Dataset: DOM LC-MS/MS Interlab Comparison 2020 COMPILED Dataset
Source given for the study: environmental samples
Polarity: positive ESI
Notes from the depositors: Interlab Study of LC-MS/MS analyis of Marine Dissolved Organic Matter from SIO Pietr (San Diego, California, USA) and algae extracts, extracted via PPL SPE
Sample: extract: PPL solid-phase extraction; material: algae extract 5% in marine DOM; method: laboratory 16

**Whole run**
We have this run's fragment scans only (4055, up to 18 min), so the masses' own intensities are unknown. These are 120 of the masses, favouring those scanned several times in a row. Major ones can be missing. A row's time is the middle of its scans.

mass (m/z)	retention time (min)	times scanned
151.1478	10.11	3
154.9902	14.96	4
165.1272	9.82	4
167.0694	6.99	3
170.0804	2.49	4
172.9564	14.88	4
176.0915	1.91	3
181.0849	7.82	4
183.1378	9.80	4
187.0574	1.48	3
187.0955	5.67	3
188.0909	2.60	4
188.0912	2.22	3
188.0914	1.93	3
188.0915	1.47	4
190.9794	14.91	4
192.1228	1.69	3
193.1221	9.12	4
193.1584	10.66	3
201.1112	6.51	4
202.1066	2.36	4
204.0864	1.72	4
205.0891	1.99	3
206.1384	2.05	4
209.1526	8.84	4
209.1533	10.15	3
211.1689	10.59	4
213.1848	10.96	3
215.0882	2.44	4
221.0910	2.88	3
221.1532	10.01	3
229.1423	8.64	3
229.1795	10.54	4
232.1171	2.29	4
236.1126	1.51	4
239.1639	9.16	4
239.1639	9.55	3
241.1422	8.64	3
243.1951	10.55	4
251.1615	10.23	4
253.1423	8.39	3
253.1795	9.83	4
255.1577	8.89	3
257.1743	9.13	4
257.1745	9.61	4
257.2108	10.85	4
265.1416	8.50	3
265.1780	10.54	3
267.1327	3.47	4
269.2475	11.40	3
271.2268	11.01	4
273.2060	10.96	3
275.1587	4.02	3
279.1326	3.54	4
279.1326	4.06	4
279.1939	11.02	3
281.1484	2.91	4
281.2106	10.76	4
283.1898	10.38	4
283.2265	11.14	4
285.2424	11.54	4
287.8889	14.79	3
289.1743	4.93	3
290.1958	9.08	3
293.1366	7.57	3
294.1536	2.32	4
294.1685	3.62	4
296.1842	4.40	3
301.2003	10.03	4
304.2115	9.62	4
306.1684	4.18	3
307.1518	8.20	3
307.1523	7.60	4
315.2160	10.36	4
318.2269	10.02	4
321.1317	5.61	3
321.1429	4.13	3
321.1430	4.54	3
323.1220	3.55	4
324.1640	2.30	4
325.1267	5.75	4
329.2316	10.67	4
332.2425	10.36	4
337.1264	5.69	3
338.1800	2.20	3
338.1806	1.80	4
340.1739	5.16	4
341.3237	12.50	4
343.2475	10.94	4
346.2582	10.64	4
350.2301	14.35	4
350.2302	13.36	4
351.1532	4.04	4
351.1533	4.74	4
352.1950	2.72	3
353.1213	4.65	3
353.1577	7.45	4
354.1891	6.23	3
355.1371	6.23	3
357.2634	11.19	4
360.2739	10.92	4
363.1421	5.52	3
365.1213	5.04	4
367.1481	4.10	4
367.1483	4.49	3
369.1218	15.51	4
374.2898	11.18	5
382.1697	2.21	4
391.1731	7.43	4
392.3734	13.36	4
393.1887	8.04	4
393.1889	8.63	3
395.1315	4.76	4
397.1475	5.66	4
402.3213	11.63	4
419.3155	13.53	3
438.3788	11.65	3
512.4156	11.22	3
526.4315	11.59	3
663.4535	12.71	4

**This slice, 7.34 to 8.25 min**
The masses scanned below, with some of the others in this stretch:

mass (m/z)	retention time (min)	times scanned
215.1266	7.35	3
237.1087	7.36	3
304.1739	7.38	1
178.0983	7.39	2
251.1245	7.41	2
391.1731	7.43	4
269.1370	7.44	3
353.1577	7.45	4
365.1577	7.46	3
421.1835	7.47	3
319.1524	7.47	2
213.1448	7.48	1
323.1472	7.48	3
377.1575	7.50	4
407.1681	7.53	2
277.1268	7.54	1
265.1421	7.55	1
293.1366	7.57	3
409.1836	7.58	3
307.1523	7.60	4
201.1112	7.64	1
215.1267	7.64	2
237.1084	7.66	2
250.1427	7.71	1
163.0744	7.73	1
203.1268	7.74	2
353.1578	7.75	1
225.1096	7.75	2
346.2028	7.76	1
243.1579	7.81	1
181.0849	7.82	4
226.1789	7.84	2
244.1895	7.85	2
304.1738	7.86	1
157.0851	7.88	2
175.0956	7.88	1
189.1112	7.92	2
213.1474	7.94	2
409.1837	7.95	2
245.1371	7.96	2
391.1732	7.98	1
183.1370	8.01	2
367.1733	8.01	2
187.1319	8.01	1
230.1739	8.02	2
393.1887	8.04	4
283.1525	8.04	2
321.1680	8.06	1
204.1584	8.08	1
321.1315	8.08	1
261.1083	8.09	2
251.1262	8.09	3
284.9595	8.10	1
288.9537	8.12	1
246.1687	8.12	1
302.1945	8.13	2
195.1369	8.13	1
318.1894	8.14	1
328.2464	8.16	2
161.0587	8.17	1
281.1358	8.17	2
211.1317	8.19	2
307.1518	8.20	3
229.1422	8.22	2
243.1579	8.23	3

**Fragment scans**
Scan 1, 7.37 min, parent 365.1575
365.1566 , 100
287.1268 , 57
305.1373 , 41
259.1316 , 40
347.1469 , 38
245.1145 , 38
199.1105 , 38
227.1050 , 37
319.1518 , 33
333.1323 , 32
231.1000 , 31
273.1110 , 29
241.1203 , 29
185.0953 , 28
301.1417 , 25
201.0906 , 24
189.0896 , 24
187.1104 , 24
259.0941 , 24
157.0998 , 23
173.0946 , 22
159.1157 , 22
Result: Ion C19H25O7+, likely [M+H]+ of C19H24O7; structure open.
Peaks:
  365.1566 C19H25O7+ precursor
  347.1469 C19H23O6+
  333.1323 C18H21O6+
  319.1518 C18H23O5+
  305.1373 C17H21O5+
  301.1417 C18H21O4+
  287.1268 C17H19O4+
  273.1110 C16H17O4+
  259.1316 C16H19O3+
  259.0941 C15H15O4+
  241.1203 C16H17O2+
  231.1000 C14H15O3+
  227.1050 C15H15O2+
  201.0906 C13H13O2+
  199.1105 C14H15O+
  189.0896 C12H13O2+
  187.1104 C13H15O+
  185.0953 C13H13O+
  173.0946 C12H13O+
  159.1157 C12H15+
  157.0998 C12H13+

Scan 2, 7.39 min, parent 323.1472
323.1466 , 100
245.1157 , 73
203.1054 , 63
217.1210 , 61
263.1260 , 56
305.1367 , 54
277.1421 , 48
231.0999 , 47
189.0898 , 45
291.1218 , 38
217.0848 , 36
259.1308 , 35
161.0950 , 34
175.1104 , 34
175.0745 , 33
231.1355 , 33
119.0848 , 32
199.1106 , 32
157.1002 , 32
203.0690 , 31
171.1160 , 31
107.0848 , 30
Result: Ion C17H23O6+, likely [M+H]+ of C17H22O6; structure open.
Peaks:
  323.1466 C17H23O6+ precursor
  305.1367 C17H21O5+
  291.1218 C16H19O5+
  277.1421 C16H21O4+
  263.1260 C15H19O4+
  259.1308 C16H19O3+
  245.1157 C15H17O3+
  231.0999 C14H15O3+
  217.1210 C14H17O2+
  217.0848 C13H13O3+
  203.1054 C13H15O2+
  203.0690 C12H11O3+
  199.1106 C14H15O+
  189.0898 C12H13O2+
  175.1104 C12H15O+
  175.0745 C11H11O2+
  171.1160 C13H15+
  161.0950 C11H13O+
  157.1002 C12H13+
  119.0848 C9H11+
  107.0848 C8H11+

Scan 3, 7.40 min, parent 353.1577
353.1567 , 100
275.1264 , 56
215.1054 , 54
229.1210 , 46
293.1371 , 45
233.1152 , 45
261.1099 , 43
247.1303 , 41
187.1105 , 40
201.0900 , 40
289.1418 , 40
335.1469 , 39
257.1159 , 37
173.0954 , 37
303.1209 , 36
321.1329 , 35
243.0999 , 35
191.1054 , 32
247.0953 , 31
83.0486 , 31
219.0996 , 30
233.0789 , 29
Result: Ion C18H25O7+, likely [M+H]+ of C18H24O7; structure open.
Peaks:
  353.1567 C18H25O7+ precursor
  335.1469 C18H23O6+
  321.1329 C17H21O6+
  303.1209 C17H19O5+
  293.1371 C16H21O5+
  289.1418 C17H21O4+
  275.1264 C16H19O4+
  261.1099 C15H17O4+
  257.1159 C16H17O3+
  247.0953 C14H15O4+
  243.0999 C15H15O3+
  233.1152 C14H17O3+
  233.0789 C13H13O4+
  229.1210 C15H17O2+
  219.0996 C13H15O3+
  215.1054 C14H15O2+
  201.0900 C13H13O2+
  191.1054 C12H15O2+
  187.1105 C13H15O+
  173.0954 C12H13O+
  83.0486 C5H7O+

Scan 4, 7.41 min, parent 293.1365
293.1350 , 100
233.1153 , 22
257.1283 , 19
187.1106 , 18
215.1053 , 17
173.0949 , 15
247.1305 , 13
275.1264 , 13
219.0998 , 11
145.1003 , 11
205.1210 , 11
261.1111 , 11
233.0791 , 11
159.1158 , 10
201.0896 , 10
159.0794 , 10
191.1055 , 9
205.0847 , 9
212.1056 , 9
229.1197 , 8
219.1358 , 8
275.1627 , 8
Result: Losses from the precursor: H2O to 275.1264, CH4O to 261.1111, CH2O2 to 247.1305, C2H4O2 to 233.1153. By mass alone: 159.1158 C12H15+, 145.1003 C11H13+. Formula: undetermined. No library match.

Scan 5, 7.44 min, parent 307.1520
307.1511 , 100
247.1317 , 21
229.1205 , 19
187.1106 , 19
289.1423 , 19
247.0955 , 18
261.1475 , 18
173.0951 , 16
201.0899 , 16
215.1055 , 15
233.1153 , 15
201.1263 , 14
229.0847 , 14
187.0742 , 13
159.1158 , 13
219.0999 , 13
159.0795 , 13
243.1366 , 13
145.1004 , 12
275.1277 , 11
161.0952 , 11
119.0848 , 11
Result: Best ion formula, uncertain: C17H23O5+.
Peaks:
  307.1511 C17H23O5+ precursor
  289.1423 C17H21O4+
  275.1277 C16H19O4+
  261.1475 C16H21O3+
  247.1317 C15H19O3+
  247.0955 C14H15O4+
  243.1366 C16H19O2+
  233.1153 C14H17O3+
  229.1205 C15H17O2+
  229.0847 C14H13O3+
  219.0999 C13H15O3+
  215.1055 C14H15O2+
  201.1263 C14H17O+
  201.0899 C13H13O2+
  187.1106 C13H15O+
  187.0742 C12H11O2+
  173.0951 C12H13O+
  161.0952 C11H13O+
  159.1158 C12H15+
  159.0795 C11H11O+
  145.1004 C11H13+
  119.0848 C9H11+

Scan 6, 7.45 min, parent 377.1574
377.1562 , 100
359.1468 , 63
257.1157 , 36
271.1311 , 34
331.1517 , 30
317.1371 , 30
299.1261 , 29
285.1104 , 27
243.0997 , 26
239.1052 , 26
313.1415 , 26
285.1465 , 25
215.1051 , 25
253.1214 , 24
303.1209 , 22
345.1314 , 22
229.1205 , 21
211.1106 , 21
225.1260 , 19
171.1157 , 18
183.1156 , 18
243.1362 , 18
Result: Ion C20H25O7+, likely [M+H]+ of C20H24O7; structure open.
Peaks:
  377.1562 C20H25O7+ precursor
  359.1468 C20H23O6+
  345.1314 C19H21O6+
  331.1517 C19H23O5+
  317.1371 C18H21O5+
  313.1415 C19H21O4+
  303.1209 C17H19O5+
  299.1261 C18H19O4+
  285.1465 C18H21O3+
  285.1104 C17H17O4+
  271.1311 C17H19O3+
  257.1157 C16H17O3+
  253.1214 C17H17O2+
  243.1362 C16H19O2+
  243.0997 C15H15O3+
  239.1052 C16H15O2+
  229.1205 C15H17O2+
  225.1260 C16H17O+
  215.1051 C14H15O2+
  211.1106 C15H15O+
  183.1156 C14H15+
  171.1157 C13H15+

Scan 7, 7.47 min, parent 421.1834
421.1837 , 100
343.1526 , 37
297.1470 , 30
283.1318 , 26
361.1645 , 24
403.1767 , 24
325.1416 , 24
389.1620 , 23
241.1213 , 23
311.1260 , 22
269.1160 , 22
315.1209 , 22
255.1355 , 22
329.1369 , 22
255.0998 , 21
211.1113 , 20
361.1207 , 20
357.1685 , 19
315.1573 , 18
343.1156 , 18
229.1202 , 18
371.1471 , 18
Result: Ion C22H29O8+, likely [M+H]+ of C22H28O8; structure open.
Peaks:
  421.1837 C22H29O8+ precursor
  403.1767 C22H27O7+
  371.1471 C21H23O6+
  361.1645 C20H25O6+
  357.1685 C21H25O5+
  343.1526 C20H23O5+
  343.1156 C19H19O6+
  329.1369 C19H21O5+
  325.1416 C20H21O4+
  315.1573 C19H23O4+
  315.1209 C18H19O5+
  311.1260 C19H19O4+
  297.1470 C19H21O3+
  283.1318 C18H19O3+
  269.1160 C17H17O3+
  255.1355 C17H19O2+
  255.0998 C16H15O3+
  241.1213 C16H17O2+
  229.1202 C15H17O2+
  211.1113 C15H15O+

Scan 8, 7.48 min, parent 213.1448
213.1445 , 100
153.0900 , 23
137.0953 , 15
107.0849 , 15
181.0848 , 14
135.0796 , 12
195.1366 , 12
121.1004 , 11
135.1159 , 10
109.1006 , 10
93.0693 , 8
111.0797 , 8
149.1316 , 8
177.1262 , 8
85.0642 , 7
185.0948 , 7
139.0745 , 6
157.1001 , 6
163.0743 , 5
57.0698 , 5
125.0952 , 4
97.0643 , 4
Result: By mass alone: 57.0698 C4H9+. Formula: undetermined. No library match.

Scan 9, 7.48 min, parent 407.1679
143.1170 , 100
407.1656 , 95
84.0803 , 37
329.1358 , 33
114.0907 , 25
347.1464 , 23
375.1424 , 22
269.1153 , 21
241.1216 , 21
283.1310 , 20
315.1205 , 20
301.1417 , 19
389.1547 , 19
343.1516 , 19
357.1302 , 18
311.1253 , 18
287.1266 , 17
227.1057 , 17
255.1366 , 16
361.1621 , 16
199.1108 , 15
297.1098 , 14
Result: Losses from the precursor: CH4O to 375.1424, C2H4O2 to 347.1464, CH2O2 + H2O to 343.1516, C6H12O6 to 227.1057. By mass alone: 84.0803 C5H10N+. Possible markers: 84.0803 (lysine or pipecolate immonium). Formula: undetermined. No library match.

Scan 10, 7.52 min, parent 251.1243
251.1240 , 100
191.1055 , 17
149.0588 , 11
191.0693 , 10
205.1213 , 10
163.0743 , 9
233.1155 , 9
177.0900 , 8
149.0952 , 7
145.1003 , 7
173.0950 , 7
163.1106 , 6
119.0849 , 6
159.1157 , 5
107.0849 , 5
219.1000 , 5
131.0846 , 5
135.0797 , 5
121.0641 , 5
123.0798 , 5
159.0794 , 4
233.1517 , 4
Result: Ion C12H20NaO4+, likely [M+Na]+ of C12H20O4; structure open.
Peaks:
  251.1240 C12H20NaO4+ precursor
  233.1155 C12H18NaO3+
  219.1000 C11H16NaO3+
  191.1055 C12H15O2+
  177.0900 C11H13O2+
  173.0950 C12H13O+
  163.1106 C11H15O+
  163.0743 C10H11O2+
  159.1157 C12H15+
  159.0794 C11H11O+
  149.0952 C10H13O+
  149.0588 C9H9O2+
  145.1003 C11H13+
  135.0797 C9H11O+
  131.0846 C10H11+
  123.0798 C8H11O+
  121.0641 C8H9O+
  119.0849 C9H11+
  107.0849 C8H11+

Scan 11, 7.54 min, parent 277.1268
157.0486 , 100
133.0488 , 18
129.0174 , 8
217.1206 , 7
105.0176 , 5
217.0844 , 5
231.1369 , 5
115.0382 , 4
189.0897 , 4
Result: [M+H]+ of C12H20O7; probably Triethyl citrate, CCOC(=O)CC(O)(CC(=O)OCC)C(=O)OCC or a near isomer.
Possible structures for C12H20O7 [M+H]+ (probability):
  Triethyl citrate, CCOC(=O)CC(O)(CC(=O)OCC)C(=O)OCC: 29%
  diethyl 3-hydroxy-3-(2-methoxyacetyl)pentanedioate, CCOC(=O)CC(O)(CC(=O)OCC)C(=O)COC: 3%
  other: 68%
Peaks:
  157.0486 C7H9O4+
  133.0488 C5H9O4+
  129.0174 C5H5O4+
  115.0382 C5H7O3+
  105.0176 C3H5O4+

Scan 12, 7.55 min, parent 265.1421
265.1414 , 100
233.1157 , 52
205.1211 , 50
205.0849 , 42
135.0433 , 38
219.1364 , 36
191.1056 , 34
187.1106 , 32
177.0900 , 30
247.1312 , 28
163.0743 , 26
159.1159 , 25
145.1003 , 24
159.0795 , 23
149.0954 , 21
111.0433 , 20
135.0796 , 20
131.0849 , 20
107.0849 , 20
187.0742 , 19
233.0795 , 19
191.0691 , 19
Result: Best ion formula, uncertain: C15H21O4+. A better scan would help confirm this.
Peaks:
  265.1414 C15H21O4+ precursor
  247.1312 C15H19O3+
  233.1157 C14H17O3+
  219.1364 C14H19O2+
  205.1211 C13H17O2+
  205.0849 C12H13O3+
  191.1056 C12H15O2+
  191.0691 C11H11O3+
  187.1106 C13H15O+
  187.0742 C12H11O2+
  177.0900 C11H13O2+
  163.0743 C10H11O2+
  159.1159 C12H15+
  159.0795 C11H11O+
  149.0954 C10H13O+
  145.1003 C11H13+
  135.0796 C9H11O+
  135.0433 C8H7O2+
  131.0849 C10H11+
  111.0433 C6H7O2+
  107.0849 C8H11+

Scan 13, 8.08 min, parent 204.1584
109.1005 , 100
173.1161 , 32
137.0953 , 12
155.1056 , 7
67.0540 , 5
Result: Ion C10H22NO3+, likely [M+NH4]+ of C10H18O3; structure open.
Peaks:
  173.1161 C9H17O3+
  155.1056 C9H15O2+
  137.0953 C9H13O+
  109.1005 C8H13+
  67.0540 C5H7+

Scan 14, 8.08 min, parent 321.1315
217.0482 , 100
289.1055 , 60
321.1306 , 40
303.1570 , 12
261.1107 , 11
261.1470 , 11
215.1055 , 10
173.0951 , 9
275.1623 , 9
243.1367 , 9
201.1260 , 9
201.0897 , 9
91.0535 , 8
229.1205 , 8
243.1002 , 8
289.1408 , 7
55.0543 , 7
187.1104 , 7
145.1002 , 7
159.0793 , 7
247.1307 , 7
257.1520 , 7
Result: Ion C17H21O6+, likely [M+H]+ of C17H20O6; structure open.
Peaks:
  321.1306 C17H21O6+ precursor
  289.1055 C16H17O5+
  261.1107 C15H17O4+
  247.1307 C15H19O3+
  243.1367 C16H19O2+
  243.1002 C15H15O3+
  229.1205 C15H17O2+
  217.0482 C12H9O4+
  215.1055 C14H15O2+
  201.1260 C14H17O+
  201.0897 C13H13O2+
  187.1104 C13H15O+
  173.0951 C12H13O+
  159.0793 C11H11O+
  145.1002 C11H13+
  91.0535 C7H7+
  55.0543 C4H7+

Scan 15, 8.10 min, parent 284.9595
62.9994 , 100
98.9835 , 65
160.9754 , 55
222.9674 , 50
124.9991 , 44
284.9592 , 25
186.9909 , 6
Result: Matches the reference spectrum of Tris(2-chloroethyl) phosphate. Formula C6H12Cl3O4P, ion [M+H]+, structure O=P(OCCCl)(OCCCl)OCCCl. Class: Organic acids and derivatives > Organic phosphoric acids and derivatives.

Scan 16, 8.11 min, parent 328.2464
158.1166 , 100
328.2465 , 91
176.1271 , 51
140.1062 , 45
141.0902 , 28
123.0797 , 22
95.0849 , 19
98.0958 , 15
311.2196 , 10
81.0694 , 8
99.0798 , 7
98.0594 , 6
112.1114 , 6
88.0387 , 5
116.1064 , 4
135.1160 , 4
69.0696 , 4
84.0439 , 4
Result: C18H33NO4, [M+H]+: CC(C)CC1NC(=O)CCCCCCCC(C)OC(=O)CC1O or an isomer (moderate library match).
Peaks:
  328.2465 C18H34NO4+ precursor
  176.1271 C8H18NO3+
  158.1166 C8H16NO2+
  140.1062 C8H14NO+
  135.1160 C10H15+
  123.0797 C8H11O+
  116.1064 C6H14NO+
  112.1114 C7H14N+

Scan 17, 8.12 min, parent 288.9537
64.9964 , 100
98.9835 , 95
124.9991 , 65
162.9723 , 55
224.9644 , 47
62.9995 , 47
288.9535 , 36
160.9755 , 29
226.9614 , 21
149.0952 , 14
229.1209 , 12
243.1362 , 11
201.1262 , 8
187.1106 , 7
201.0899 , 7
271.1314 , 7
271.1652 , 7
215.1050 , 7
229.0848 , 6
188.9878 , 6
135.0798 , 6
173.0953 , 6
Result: Formula: undetermined. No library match.

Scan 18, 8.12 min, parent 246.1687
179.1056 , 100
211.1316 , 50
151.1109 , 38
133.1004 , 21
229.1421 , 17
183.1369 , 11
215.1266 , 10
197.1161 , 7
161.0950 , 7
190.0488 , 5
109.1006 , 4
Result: Ion C12H24NO4+, likely [M+NH4]+ of C12H20O4; structure open.
Peaks:
  229.1421 C12H21O4+
  215.1266 C11H19O4+
  211.1316 C12H19O3+
  197.1161 C11H17O3+
  183.1369 C11H19O2+
  179.1056 C11H15O2+
  161.0950 C11H13O+
  151.1109 C10H15O+
  133.1004 C10H13+
  109.1006 C8H13+

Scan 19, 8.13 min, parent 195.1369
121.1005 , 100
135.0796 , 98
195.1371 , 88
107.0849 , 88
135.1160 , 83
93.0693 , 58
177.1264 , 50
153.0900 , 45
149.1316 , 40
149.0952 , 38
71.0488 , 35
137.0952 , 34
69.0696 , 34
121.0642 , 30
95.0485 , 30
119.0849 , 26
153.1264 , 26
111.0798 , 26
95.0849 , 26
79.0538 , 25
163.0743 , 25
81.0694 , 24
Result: Ion formula C12H19O2+; adduct and structure open.
Peaks:
  195.1371 C12H19O2+ precursor
  177.1264 C12H17O+
  153.1264 C10H17O+
  153.0900 C9H13O2+
  149.1316 C11H17+
  149.0952 C10H13O+
  137.0952 C9H13O+
  135.1160 C10H15+
  135.0796 C9H11O+
  121.1005 C9H13+
  121.0642 C8H9O+
  119.0849 C9H11+
  111.0798 C7H11O+
  107.0849 C8H11+
  95.0849 C7H11+
  95.0485 C6H7O+
  93.0693 C7H9+
  81.0694 C6H9+
  79.0538 C6H7+
  71.0488 C4H7O+
  69.0696 C5H9+

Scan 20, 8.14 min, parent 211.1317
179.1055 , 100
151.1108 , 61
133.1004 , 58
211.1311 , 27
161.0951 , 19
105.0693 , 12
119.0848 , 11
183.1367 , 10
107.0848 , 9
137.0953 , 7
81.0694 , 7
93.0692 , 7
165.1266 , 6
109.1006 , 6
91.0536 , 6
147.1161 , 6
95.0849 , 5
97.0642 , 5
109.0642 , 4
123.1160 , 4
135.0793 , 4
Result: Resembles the [M+H]+ spectrum of Methyl jasmonate (CCC=CCC1C(=O)CCC1CC(=O)OC, m/z 225.1485); the precursor differs by -CH2. (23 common, 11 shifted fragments) Ion C12H19O3+, neutral C12H18O3. Probably one CH2 fewer (demethylated form or lower homolog); the site is not known. Treat the relationship as a lead only.
Peaks:
  211.1311 C12H19O3+ precursor
  179.1055 C11H15O2+
  165.1266 C11H17O+
  161.0951 C11H13O+
  151.1108 C10H15O+
  147.1161 C11H15+
  137.0953 C9H13O+
  135.0793 C9H11O+
  133.1004 C10H13+
  123.1160 C9H15+
  119.0848 C9H11+
  109.1006 C8H13+
  109.0642 C7H9O+
  107.0848 C8H11+
  105.0693 C8H9+
  97.0642 C6H9O+
  95.0849 C7H11+
  93.0692 C7H9+
  91.0536 C7H7+
  81.0694 C6H9+

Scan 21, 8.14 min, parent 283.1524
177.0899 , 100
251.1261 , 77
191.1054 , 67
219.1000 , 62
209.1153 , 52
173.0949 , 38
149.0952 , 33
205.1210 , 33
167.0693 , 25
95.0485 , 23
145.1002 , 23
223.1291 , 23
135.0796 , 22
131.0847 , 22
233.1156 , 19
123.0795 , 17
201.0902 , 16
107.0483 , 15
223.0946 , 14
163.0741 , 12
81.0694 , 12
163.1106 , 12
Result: Ion C15H23O5+, likely [M+H]+ of C15H22O5; structure open.
Peaks:
  251.1261 C14H19O4+
  233.1156 C14H17O3+
  223.0946 C12H15O4+
  219.1000 C13H15O3+
  209.1153 C12H17O3+
  205.1210 C13H17O2+
  201.0902 C13H13O2+
  191.1054 C12H15O2+
  177.0899 C11H13O2+
  173.0949 C12H13O+
  167.0693 C9H11O3+
  163.1106 C11H15O+
  163.0741 C10H11O2+
  149.0952 C10H13O+
  145.1002 C11H13+
  135.0796 C9H11O+
  131.0847 C10H11+
  123.0795 C8H11O+
  107.0483 C7H7O+
  95.0485 C6H7O+
  81.0694 C6H9+

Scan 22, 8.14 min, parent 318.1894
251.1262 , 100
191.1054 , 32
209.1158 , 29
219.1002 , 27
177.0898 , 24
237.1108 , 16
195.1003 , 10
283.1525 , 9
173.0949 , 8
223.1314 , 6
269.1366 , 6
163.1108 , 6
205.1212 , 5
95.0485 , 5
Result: Ion C15H28NO6+, likely [M+NH4]+ of C15H24O6; structure open.
Peaks:
  283.1525 C15H23O5+
  269.1366 C14H21O5+
  251.1262 C14H19O4+
  237.1108 C13H17O4+
  223.1314 C13H19O3+
  219.1002 C13H15O3+
  209.1158 C12H17O3+
  205.1212 C13H17O2+
  191.1054 C12H15O2+
  173.0949 C12H13O+
  163.1108 C11H15O+
  95.0485 C6H7O+

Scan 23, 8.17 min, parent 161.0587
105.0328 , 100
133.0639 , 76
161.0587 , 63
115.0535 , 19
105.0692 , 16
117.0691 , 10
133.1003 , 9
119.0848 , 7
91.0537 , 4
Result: Ion formula C10H9O2+; adduct and structure open.
Peaks:
  161.0587 C10H9O2+ precursor
  133.0639 C9H9O+
  117.0691 C9H9+
  115.0535 C9H7+
  105.0692 C8H9+
  105.0328 C7H5O+
  91.0537 C7H7+

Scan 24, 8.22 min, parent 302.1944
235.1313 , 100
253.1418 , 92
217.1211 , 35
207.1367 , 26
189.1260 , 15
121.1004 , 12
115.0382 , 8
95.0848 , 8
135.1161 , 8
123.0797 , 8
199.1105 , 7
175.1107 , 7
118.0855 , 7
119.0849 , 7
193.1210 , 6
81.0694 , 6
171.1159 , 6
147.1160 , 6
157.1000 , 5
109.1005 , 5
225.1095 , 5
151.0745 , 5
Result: Ion C15H28NO5+, likely [M+NH4]+ of C15H24O5; structure open.
Peaks:
  253.1418 C14H21O4+
  235.1313 C14H19O3+
  217.1211 C14H17O2+
  207.1367 C13H19O2+
  199.1105 C14H15O+
  193.1210 C12H17O2+
  189.1260 C13H17O+
  175.1107 C12H15O+
  171.1159 C13H15+
  157.1000 C12H13+
  151.0745 C9H11O2+
  147.1160 C11H15+
  135.1161 C10H15+
  123.0797 C8H11O+
  121.1004 C9H13+
  119.0849 C9H11+
  115.0382 C5H7O3+
  109.1005 C8H13+
  95.0848 C7H11+
  81.0694 C6H9+

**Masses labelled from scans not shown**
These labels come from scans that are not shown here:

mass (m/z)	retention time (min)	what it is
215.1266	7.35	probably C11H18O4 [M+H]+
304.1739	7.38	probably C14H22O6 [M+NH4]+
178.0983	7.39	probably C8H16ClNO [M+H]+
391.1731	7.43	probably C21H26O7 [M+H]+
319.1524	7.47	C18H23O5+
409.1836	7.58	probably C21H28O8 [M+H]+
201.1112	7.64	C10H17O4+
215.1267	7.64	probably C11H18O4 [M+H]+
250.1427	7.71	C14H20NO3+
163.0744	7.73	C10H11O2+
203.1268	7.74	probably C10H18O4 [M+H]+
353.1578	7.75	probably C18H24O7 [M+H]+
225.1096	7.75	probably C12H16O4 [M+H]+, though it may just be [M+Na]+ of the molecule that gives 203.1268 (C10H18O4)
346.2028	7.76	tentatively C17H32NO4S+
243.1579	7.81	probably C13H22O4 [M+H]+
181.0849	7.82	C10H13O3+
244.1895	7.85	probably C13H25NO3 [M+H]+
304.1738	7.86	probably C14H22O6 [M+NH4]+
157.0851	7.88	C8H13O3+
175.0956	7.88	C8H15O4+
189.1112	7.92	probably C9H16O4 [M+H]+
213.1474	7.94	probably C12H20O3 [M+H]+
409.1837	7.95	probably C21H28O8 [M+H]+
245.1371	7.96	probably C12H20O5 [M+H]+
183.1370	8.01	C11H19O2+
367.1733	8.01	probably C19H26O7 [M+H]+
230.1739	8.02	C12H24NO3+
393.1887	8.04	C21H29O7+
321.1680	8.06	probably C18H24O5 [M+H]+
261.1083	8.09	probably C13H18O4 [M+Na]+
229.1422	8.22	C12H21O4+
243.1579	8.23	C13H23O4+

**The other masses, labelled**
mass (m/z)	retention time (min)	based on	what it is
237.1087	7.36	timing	probably [M+Na]+ of the molecule that gives 215.1266 (C11H18O4)
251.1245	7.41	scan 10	probably C12H20O4 [M+Na]+
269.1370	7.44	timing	probably [M+H-H2O]+ of the molecule that gives 304.1739 (C14H22O6)
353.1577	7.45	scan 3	probably C18H24O7 [M+H]+
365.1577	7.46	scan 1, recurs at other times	probably C19H24O7 [M+H]+ (perhaps background, or a peak's tail)
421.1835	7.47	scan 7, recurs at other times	probably C22H28O8 [M+H]+ (perhaps background, or a peak's tail)
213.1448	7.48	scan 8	unlabelled
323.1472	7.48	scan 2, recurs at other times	probably C17H22O6 [M+H]+ (perhaps background, or a peak's tail)
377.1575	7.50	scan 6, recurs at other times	probably C20H24O7 [M+H]+ (perhaps background, or a peak's tail)
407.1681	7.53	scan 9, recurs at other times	unlabelled (perhaps background, or a peak's tail)
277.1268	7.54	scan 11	likely Triethyl citrate or an isomer, C12H20O7 [M+H]+, usually a lab contaminant
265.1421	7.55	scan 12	tentatively C15H21O4+
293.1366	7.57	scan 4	unlabelled
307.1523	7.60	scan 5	tentatively C17H23O5+
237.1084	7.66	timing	probably [M+Na]+ of the molecule that gives 215.1267 (C11H18O4)
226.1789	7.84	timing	probably [M+H-H2O]+ of the molecule that gives 244.1895 (C13H25NO3)
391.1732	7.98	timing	probably [M+H-H2O]+ of the molecule that gives 409.1837 (C21H28O8)
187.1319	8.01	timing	probably [M+H]+ of the molecule that gives 204.1584 (C10H18O3)
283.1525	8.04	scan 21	probably C15H22O5 [M+H]+
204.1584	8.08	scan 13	probably C10H18O3 [M+NH4]+
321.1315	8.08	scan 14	probably C17H20O6 [M+H]+
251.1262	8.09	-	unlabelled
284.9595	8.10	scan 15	putatively Tris(2-chloroethyl) phosphate, C6H12Cl3O4P [M+H]+, usually a lab contaminant
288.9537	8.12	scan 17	unlabelled
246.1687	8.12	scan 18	probably C12H20O4 [M+NH4]+
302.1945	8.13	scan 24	probably C15H24O5 [M+NH4]+
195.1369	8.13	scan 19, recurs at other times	C12H19O2+ (perhaps background, or a peak's tail)
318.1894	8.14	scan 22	probably C15H24O6 [M+NH4]+
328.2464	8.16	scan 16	tentatively CC(C)CC1NC(=O)CCCCCCCC(C)OC(=O)CC1O or an isomer, C18H33NO4 [M+H]+
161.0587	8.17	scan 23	C10H9O2+
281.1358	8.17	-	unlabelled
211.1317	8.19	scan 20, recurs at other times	probably C12H18O3 [M+H]+ (perhaps background, or a peak's tail)
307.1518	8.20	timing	probably [M+Na]+ of the molecule that gives 302.1945 (C15H24O5)

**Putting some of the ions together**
- At 7.35 min, 2 masses probably come from one molecule, C11H18O4: 215.1266 [M+H]+ and 237.1087 [M+Na]+.
- At 7.38 min, 2 masses probably come from one molecule, C14H22O6: 304.1739 [M+NH4]+ and 269.1370 [M+H-H2O]+.
- At 7.64 min, 2 masses probably come from one molecule, C11H18O4: 215.1267 [M+H]+ and 237.1084 [M+Na]+.
- At 7.85 min, 2 masses probably come from one molecule, C13H25NO3: 244.1895 [M+H]+ and 226.1789 [M+H-H2O]+.
- At 7.95 min, 2 masses probably come from one molecule, C21H28O8: 409.1837 [M+H]+ and 391.1732 [M+H-H2O]+.
- At 8.08 min, 2 masses probably come from one molecule, C10H18O3: 204.1584 [M+NH4]+ and 187.1319 [M+H]+.
- At 8.13 min, 2 masses probably come from one molecule, C15H24O5: 302.1945 [M+NH4]+ and 307.1518 [M+Na]+.